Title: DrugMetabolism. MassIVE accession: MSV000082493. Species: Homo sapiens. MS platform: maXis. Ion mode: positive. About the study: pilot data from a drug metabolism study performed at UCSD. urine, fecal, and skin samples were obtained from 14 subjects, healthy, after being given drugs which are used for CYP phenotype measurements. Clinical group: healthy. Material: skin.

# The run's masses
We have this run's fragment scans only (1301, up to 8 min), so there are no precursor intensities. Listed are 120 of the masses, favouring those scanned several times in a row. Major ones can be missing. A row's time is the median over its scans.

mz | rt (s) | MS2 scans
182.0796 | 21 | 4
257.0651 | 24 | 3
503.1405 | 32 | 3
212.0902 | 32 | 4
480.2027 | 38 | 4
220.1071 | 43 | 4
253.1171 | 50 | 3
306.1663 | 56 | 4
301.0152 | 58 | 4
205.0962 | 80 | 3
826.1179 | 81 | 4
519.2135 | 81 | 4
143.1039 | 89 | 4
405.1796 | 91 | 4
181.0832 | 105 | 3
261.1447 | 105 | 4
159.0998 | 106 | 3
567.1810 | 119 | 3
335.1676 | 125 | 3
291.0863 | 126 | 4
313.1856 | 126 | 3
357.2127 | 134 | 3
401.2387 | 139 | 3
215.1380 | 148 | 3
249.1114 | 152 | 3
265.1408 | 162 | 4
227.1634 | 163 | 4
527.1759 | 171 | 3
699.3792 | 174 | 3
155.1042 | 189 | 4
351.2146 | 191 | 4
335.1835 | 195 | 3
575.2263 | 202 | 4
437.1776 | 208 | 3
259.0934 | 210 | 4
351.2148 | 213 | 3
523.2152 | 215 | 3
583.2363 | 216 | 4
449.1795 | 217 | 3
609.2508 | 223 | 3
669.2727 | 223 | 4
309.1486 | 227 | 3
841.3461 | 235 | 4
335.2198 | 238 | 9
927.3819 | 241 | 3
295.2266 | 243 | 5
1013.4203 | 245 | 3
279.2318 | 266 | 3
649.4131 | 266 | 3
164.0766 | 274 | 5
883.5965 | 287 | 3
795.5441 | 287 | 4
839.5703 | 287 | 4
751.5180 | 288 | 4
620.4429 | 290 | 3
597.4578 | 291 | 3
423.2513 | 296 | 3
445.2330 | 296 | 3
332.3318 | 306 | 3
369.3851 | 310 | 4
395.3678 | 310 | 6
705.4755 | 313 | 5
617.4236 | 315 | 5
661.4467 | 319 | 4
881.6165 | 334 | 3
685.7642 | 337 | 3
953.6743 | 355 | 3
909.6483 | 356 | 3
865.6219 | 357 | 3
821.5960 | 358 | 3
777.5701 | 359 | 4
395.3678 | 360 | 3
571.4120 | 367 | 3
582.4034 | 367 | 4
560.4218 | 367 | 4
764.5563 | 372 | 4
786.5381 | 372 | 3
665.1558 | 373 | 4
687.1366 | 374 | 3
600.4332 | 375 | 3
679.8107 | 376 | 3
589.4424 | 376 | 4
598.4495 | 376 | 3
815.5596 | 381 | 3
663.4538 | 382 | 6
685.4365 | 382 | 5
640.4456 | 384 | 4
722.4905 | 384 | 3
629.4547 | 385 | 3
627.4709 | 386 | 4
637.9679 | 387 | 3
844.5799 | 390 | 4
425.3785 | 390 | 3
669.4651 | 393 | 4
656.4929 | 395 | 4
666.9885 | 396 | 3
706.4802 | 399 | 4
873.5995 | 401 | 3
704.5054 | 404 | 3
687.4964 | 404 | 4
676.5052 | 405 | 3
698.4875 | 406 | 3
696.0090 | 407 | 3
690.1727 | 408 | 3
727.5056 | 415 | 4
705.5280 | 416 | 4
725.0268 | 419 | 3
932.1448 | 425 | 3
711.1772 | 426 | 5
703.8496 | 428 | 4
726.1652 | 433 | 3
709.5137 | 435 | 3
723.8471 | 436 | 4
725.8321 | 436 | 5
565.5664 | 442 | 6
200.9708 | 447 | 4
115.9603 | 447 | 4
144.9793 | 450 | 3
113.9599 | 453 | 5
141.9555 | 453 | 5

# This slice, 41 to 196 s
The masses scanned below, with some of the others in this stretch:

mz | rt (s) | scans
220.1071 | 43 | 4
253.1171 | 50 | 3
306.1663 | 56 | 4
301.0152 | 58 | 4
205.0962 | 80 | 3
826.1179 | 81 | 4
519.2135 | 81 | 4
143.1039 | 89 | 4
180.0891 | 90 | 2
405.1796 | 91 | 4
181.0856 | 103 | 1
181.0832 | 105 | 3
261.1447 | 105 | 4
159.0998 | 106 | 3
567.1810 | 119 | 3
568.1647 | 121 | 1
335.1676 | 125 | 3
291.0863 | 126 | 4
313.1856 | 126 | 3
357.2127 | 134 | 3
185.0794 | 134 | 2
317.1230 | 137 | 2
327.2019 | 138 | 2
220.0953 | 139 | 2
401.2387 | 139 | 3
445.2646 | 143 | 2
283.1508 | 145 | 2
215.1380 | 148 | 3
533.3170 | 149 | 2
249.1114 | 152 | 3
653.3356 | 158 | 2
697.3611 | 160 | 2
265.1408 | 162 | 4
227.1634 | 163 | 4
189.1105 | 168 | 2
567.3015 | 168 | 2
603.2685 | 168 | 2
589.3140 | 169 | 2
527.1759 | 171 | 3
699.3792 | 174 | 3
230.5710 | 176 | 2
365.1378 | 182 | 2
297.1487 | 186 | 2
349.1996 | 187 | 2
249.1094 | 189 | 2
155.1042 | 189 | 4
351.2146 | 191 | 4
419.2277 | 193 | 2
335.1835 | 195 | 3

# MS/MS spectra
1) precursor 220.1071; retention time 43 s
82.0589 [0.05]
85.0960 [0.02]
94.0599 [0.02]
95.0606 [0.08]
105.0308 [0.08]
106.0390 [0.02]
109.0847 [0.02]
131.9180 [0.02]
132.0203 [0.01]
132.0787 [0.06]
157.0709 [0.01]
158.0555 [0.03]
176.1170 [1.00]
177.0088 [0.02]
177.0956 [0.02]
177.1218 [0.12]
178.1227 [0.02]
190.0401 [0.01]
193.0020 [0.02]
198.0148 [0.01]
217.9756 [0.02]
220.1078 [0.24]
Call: Precursor loses CO2 to 176.1170. Ranked ion formulas (unconfirmed): C11H14N3O2+ 0.61. Top candidate: [M+H]+ of C11H13N3O2. Under C11H14N3O2+: assigned product ions: 176.1170 C10H14N3+, 132.0787 C9H10N+, 95.0606 C5H7N2+. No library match.

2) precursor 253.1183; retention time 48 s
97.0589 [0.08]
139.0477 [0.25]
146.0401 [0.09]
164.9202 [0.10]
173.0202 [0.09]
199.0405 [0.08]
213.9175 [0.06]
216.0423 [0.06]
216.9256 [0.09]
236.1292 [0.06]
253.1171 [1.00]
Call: Tentative composition C12H17N2O4+. A better scan would help confirm this.

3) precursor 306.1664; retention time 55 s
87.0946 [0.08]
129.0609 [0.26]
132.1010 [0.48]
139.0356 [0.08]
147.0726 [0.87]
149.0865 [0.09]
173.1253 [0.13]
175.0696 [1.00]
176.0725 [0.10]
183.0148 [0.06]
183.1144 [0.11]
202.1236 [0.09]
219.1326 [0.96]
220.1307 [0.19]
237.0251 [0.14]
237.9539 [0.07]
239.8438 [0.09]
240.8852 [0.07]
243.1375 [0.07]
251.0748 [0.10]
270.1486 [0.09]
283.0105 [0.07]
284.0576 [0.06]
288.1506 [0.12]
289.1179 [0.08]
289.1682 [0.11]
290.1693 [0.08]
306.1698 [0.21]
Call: No confident formula. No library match.

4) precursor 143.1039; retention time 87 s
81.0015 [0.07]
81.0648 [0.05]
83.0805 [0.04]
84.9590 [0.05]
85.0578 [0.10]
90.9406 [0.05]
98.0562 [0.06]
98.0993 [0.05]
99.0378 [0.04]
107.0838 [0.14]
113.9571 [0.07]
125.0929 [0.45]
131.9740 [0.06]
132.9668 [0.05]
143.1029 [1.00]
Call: Tentative composition C6H16NaO2+. This ion alone may not settle the call.
Fragment ions: 125.0929 = C6H14NaO+ (H2O lost); 143.1029 = C6H16NaO2+ (precursor)

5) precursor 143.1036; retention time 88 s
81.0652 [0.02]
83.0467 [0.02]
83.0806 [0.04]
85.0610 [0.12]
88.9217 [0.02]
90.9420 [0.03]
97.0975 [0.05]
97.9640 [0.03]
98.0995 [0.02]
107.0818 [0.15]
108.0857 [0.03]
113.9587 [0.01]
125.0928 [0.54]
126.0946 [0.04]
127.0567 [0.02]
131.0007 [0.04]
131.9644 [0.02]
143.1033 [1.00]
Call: Tentative composition C6H16NaO2+. This ion alone may not settle the call.
Fragment ions: 125.0928 = C6H14NaO+ (H2O lost); 143.1033 = C6H16NaO2+ (precursor)

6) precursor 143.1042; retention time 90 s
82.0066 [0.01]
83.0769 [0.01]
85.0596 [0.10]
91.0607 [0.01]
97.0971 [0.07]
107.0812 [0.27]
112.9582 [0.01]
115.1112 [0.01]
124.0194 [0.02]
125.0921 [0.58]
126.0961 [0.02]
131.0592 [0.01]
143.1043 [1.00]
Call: Tentative composition C6H16NaO2+. This ion alone may not settle the call.
Fragment ions: 125.0921 = C6H14NaO+ (H2O lost); 143.1043 = C6H16NaO2+ (precursor)

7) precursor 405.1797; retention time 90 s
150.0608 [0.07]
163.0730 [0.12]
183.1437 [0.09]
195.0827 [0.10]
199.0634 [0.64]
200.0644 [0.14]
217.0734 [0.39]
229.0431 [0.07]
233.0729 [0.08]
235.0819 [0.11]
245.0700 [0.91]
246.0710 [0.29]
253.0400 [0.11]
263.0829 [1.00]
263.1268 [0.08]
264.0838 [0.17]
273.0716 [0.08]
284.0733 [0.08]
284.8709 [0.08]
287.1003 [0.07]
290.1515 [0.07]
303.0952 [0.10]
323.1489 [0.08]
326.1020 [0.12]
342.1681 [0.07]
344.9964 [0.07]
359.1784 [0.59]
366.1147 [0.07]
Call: Tentative composition C24H25N2O4+. A better scan would help confirm this.
Fragment ions: 163.0730 = C10H11O2+; 217.0734 = C15H9N2+; 245.0700 = C16H9N2O+; 263.1268 = C15H19O4+; 287.1003 = C15H15N2O4+; 290.1515 = C20H20NO+

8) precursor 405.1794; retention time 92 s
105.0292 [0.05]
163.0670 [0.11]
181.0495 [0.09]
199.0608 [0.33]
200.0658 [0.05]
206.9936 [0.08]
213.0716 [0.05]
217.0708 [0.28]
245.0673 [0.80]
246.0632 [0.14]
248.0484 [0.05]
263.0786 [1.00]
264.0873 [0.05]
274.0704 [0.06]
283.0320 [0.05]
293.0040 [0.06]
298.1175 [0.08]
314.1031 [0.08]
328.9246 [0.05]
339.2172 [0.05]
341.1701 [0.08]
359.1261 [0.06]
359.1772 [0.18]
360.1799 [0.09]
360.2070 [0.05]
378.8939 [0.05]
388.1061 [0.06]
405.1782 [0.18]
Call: Tentative composition C24H25N2O4+. A better scan would help confirm this.
Fragment ions: 105.0292 = C2H5N2O3+; 181.0495 = C9H9O4+; 263.0786 = C16H11N2O2+; 359.1261 = C23H19O4+ (CH6N2 lost); 359.1772 = C23H23N2O2+ (CH2O2 lost); 405.1782 = C24H25N2O4+ (precursor)

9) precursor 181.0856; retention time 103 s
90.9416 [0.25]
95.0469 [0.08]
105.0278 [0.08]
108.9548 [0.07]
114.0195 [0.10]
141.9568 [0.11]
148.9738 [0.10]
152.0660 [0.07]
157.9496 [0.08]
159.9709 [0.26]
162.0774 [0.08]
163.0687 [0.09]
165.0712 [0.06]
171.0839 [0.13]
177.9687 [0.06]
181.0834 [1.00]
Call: Reads as inorganic or metal-containing ion. A better scan would help confirm this.

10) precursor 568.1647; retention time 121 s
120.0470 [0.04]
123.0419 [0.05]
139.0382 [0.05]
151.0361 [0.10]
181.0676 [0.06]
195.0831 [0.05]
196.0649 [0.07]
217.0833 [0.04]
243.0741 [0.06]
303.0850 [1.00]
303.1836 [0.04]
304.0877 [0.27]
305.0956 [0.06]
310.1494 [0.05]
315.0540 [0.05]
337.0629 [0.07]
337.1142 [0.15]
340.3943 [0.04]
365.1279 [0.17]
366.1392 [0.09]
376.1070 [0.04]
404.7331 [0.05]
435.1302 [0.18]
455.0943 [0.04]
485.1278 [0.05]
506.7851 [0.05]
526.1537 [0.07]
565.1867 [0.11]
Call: Tentative composition C25H30NO14+.
Fragment ions: 123.0419 = C7H7O2+; 139.0382 = C7H7O3+; 217.0833 = C13H13O3+; 303.0850 = C16H15O6+; 305.0956 = C23H13O+; 315.0540 = C9H15O12+; 366.1392 = C14H24NO10+; 376.1070 = C11H22NO13+; 455.0943 = C23H19O10+; 485.1278 = C21H25O13+ (C4H5NO lost); 526.1537 = C23H28NO13+ (C2H2O lost)

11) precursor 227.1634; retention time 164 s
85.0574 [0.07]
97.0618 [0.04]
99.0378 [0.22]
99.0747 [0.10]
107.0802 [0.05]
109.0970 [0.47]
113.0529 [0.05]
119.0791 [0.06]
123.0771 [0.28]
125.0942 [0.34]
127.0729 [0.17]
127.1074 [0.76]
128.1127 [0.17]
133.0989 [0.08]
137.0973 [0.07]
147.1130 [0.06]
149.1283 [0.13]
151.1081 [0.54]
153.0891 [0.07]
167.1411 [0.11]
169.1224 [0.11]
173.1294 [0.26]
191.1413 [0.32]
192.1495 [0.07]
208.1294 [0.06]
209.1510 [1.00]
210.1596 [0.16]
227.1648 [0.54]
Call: Ion C13H23O3+, likely [M+H]+ of C13H22O3; structure open. Some main peaks are unassigned, so the spectrum may be mixed.

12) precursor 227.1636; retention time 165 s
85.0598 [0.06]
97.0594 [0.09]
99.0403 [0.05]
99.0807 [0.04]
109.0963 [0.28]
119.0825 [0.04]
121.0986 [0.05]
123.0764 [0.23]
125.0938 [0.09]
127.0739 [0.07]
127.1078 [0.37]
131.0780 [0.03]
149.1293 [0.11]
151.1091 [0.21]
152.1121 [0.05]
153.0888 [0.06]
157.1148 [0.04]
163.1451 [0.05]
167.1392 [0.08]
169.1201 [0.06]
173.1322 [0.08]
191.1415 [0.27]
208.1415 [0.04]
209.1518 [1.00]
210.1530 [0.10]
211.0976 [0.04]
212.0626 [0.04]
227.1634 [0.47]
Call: Ion C13H23O3+, likely [M+H]+ of C13H22O3; structure open.

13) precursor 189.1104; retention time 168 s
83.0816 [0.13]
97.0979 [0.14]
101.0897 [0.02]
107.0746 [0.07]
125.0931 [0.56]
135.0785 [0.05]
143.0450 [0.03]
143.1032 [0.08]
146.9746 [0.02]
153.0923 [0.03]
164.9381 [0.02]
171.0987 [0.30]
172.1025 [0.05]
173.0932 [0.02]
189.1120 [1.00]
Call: Tentative composition C9H17O4+. A better scan would help confirm this.

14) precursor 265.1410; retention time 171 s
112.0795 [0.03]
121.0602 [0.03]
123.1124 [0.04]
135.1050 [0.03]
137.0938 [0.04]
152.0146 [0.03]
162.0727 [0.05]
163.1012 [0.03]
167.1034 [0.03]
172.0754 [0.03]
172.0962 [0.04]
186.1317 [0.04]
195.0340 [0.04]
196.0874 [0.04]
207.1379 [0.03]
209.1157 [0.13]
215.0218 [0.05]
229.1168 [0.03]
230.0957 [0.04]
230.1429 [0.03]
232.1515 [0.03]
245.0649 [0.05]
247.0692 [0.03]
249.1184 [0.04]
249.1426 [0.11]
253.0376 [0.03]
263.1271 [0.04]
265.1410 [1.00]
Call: The ion is C15H21O4+. A better scan would help confirm this.

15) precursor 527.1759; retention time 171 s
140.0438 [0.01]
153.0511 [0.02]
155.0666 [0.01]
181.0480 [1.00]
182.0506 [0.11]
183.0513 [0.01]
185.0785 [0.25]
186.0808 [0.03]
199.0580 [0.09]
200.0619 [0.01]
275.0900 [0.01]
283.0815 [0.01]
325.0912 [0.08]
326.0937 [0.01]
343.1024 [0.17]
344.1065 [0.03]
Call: Tentatively COc1cc(C(=O)OCC2OC(Oc3cc(OC)c(OC)c(OC)c3)C(O)C(O)C2O)cc(OC)c1O or a related isomer (C24H30O13, [M+H]+). Class: Tannins.
Fragment ions: 181.0480 = C9H9O4+; 185.0785 = C9H13O4+; 199.0580 = C9H11O5+; 325.0912 = C15H17O8+; 343.1024 = C15H19O9+
Chance of each structure for C24H30O13 [M+H]+: COc1cc(C(=O)OCC2OC(Oc3cc(OC)c(OC)c(OC)c3)C(O)C(O)C2O)cc(OC)c1O 0.12; COc1cc(OC)c(OC2OC(COC(=O)c3cc(OC)c(O)c(OC)c3)C(O)C(O)C2O)c(OC)c1 (in silico) 0.04; something else 0.84

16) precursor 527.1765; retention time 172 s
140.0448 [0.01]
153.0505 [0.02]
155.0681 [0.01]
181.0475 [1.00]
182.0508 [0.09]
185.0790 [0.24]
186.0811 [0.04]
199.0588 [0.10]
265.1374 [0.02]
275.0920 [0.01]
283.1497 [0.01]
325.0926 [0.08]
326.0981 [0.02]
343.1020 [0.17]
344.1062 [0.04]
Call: Tentatively COc1cc(C(=O)OCC2OC(Oc3cc(OC)c(OC)c(OC)c3)C(O)C(O)C2O)cc(OC)c1O or a related isomer (C24H30O13, [M+H]+). Class: Tannins.
Fragment ions: 181.0475 = C9H9O4+; 185.0790 = C9H13O4+; 199.0588 = C9H11O5+; 325.0926 = C15H17O8+; 343.1020 = C15H19O9+
Chance of each structure for C24H30O13 [M+H]+: COc1cc(C(=O)OCC2OC(Oc3cc(OC)c(OC)c(OC)c3)C(O)C(O)C2O)cc(OC)c1O 0.12; COc1cc(OC)c(OC2OC(COC(=O)c3cc(OC)c(O)c(OC)c3)C(O)C(O)C2O)c(OC)c1 (in silico) 0.04; something else 0.84

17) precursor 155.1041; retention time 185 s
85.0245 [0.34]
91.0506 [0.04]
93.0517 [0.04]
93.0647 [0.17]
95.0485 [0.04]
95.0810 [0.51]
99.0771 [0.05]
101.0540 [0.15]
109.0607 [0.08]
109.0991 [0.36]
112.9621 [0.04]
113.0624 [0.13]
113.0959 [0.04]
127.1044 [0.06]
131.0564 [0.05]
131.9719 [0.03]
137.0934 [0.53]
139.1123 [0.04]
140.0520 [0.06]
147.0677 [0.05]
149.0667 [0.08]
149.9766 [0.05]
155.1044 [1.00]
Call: Precursor loses H2O to 137.0934, CH2O2 to 109.0991. Ranked ion formulas (unconfirmed): C7H16NaO2+ 0.11. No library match.

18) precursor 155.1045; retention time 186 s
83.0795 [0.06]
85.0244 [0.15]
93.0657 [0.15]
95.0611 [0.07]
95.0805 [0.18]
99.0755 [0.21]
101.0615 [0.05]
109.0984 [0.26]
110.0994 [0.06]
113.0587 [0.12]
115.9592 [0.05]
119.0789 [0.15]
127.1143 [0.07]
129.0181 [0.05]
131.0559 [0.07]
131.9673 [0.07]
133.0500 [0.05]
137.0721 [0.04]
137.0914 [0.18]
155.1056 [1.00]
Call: Precursor loses CH2O2 to 109.0984. By mass alone: 95.0611 C5H7N2+. No confident formula. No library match.

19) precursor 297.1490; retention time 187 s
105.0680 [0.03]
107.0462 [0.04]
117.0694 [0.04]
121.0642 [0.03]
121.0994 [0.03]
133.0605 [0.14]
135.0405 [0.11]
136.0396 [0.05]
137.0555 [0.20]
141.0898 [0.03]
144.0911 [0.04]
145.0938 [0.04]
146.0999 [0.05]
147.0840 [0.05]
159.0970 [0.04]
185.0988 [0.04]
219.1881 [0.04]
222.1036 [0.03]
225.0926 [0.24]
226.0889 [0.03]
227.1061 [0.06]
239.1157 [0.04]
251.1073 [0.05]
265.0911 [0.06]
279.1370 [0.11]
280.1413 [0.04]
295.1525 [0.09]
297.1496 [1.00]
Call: Tentative composition C19H21O3+. A better scan would help confirm this.

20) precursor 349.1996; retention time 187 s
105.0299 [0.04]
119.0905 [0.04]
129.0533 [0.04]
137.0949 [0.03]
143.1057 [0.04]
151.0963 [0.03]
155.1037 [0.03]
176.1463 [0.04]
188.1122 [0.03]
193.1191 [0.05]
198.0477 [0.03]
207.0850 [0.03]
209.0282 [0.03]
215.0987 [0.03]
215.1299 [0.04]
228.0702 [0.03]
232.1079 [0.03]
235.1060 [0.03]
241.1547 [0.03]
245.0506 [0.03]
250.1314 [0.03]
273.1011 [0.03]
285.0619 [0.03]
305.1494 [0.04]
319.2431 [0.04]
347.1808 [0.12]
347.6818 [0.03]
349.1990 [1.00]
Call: Tentative composition C20H29O5+. A better scan would help confirm this.

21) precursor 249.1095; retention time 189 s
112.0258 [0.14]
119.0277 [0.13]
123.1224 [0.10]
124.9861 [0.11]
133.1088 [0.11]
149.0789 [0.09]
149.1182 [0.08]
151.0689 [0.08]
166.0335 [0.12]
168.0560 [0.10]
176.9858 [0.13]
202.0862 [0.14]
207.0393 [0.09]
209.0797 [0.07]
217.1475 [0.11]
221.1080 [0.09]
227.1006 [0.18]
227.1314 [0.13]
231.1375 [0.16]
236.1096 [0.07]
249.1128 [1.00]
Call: The ion is C12H18NaO4+. This ion alone may not settle the call.

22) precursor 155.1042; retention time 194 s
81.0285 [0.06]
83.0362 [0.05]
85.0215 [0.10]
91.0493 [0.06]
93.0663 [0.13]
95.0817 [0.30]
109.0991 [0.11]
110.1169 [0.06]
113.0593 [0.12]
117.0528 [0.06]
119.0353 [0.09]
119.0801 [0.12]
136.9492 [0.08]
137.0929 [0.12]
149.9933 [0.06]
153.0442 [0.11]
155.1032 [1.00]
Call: Tentative composition C7H16NaO2+. A better scan would help confirm this.

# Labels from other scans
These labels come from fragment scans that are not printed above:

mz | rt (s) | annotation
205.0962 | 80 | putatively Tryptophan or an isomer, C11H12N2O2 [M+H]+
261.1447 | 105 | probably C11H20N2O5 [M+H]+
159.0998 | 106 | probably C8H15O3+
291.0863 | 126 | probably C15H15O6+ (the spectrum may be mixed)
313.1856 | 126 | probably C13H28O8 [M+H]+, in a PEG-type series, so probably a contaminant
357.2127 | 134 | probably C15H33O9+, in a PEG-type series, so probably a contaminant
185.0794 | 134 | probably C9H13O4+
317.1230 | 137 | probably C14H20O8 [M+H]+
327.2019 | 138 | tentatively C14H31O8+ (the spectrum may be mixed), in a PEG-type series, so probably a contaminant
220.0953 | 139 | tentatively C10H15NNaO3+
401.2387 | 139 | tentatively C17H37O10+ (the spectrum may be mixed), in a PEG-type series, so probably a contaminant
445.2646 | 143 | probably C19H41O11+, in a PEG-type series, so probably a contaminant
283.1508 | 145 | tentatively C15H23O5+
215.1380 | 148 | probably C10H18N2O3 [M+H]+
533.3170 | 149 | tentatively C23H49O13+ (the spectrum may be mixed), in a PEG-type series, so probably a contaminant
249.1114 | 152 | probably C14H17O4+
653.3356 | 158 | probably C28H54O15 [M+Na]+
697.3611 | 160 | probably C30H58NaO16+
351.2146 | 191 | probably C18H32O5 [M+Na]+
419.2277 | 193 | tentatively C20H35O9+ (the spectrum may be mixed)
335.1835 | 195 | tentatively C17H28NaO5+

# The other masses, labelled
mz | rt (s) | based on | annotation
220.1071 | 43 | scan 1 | not assigned
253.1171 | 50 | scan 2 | tentatively C12H17N2O4+
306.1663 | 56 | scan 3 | not assigned
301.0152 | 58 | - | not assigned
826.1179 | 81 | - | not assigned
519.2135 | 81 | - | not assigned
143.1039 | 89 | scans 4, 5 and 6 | tentatively C6H16NaO2+
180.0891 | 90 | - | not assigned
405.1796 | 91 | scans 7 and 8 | tentatively C24H25N2O4+
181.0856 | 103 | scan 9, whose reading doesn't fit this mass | not assigned
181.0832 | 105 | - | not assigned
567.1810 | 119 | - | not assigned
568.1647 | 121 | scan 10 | tentatively C25H30NO14+
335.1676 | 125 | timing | probably [M+Na]+ of the molecule that gives 313.1856 (C13H28O8), in a PEG-type series, so probably a contaminant
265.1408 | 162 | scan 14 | probably C15H21O4+
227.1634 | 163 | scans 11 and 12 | probably C13H22O3 [M+H]+ (the spectrum may be mixed)
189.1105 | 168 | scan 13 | tentatively C9H17O4+
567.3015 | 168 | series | likely a PEG-type polymer or detergent, in a series 44.026 Da apart in neutral mass
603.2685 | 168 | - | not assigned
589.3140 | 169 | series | likely a PEG-type polymer or detergent, in a series 44.026 Da apart in neutral mass
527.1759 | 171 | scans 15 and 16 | tentatively COc1cc(C(=O)OCC2OC(Oc3cc(OC)c(OC)c(OC)c3)C(O)C(O)C2O)cc(OC)c1O or an isomer, C24H30O13 [M+H]+
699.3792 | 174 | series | likely a PEG-type polymer or detergent, in a series 44.026 Da apart in neutral mass
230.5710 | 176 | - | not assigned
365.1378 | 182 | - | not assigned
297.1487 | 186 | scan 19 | tentatively C19H21O3+
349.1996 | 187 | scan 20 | tentatively C20H29O5+
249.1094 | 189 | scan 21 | probably C12H18NaO4+
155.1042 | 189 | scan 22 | tentatively C7H16NaO2+

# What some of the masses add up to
- At 126 s, 2 masses probably come from one molecule, C13H28O8, in a PEG-type series, so probably a contaminant: 313.1856 [M+H]+ and 335.1676 [M+Na]+.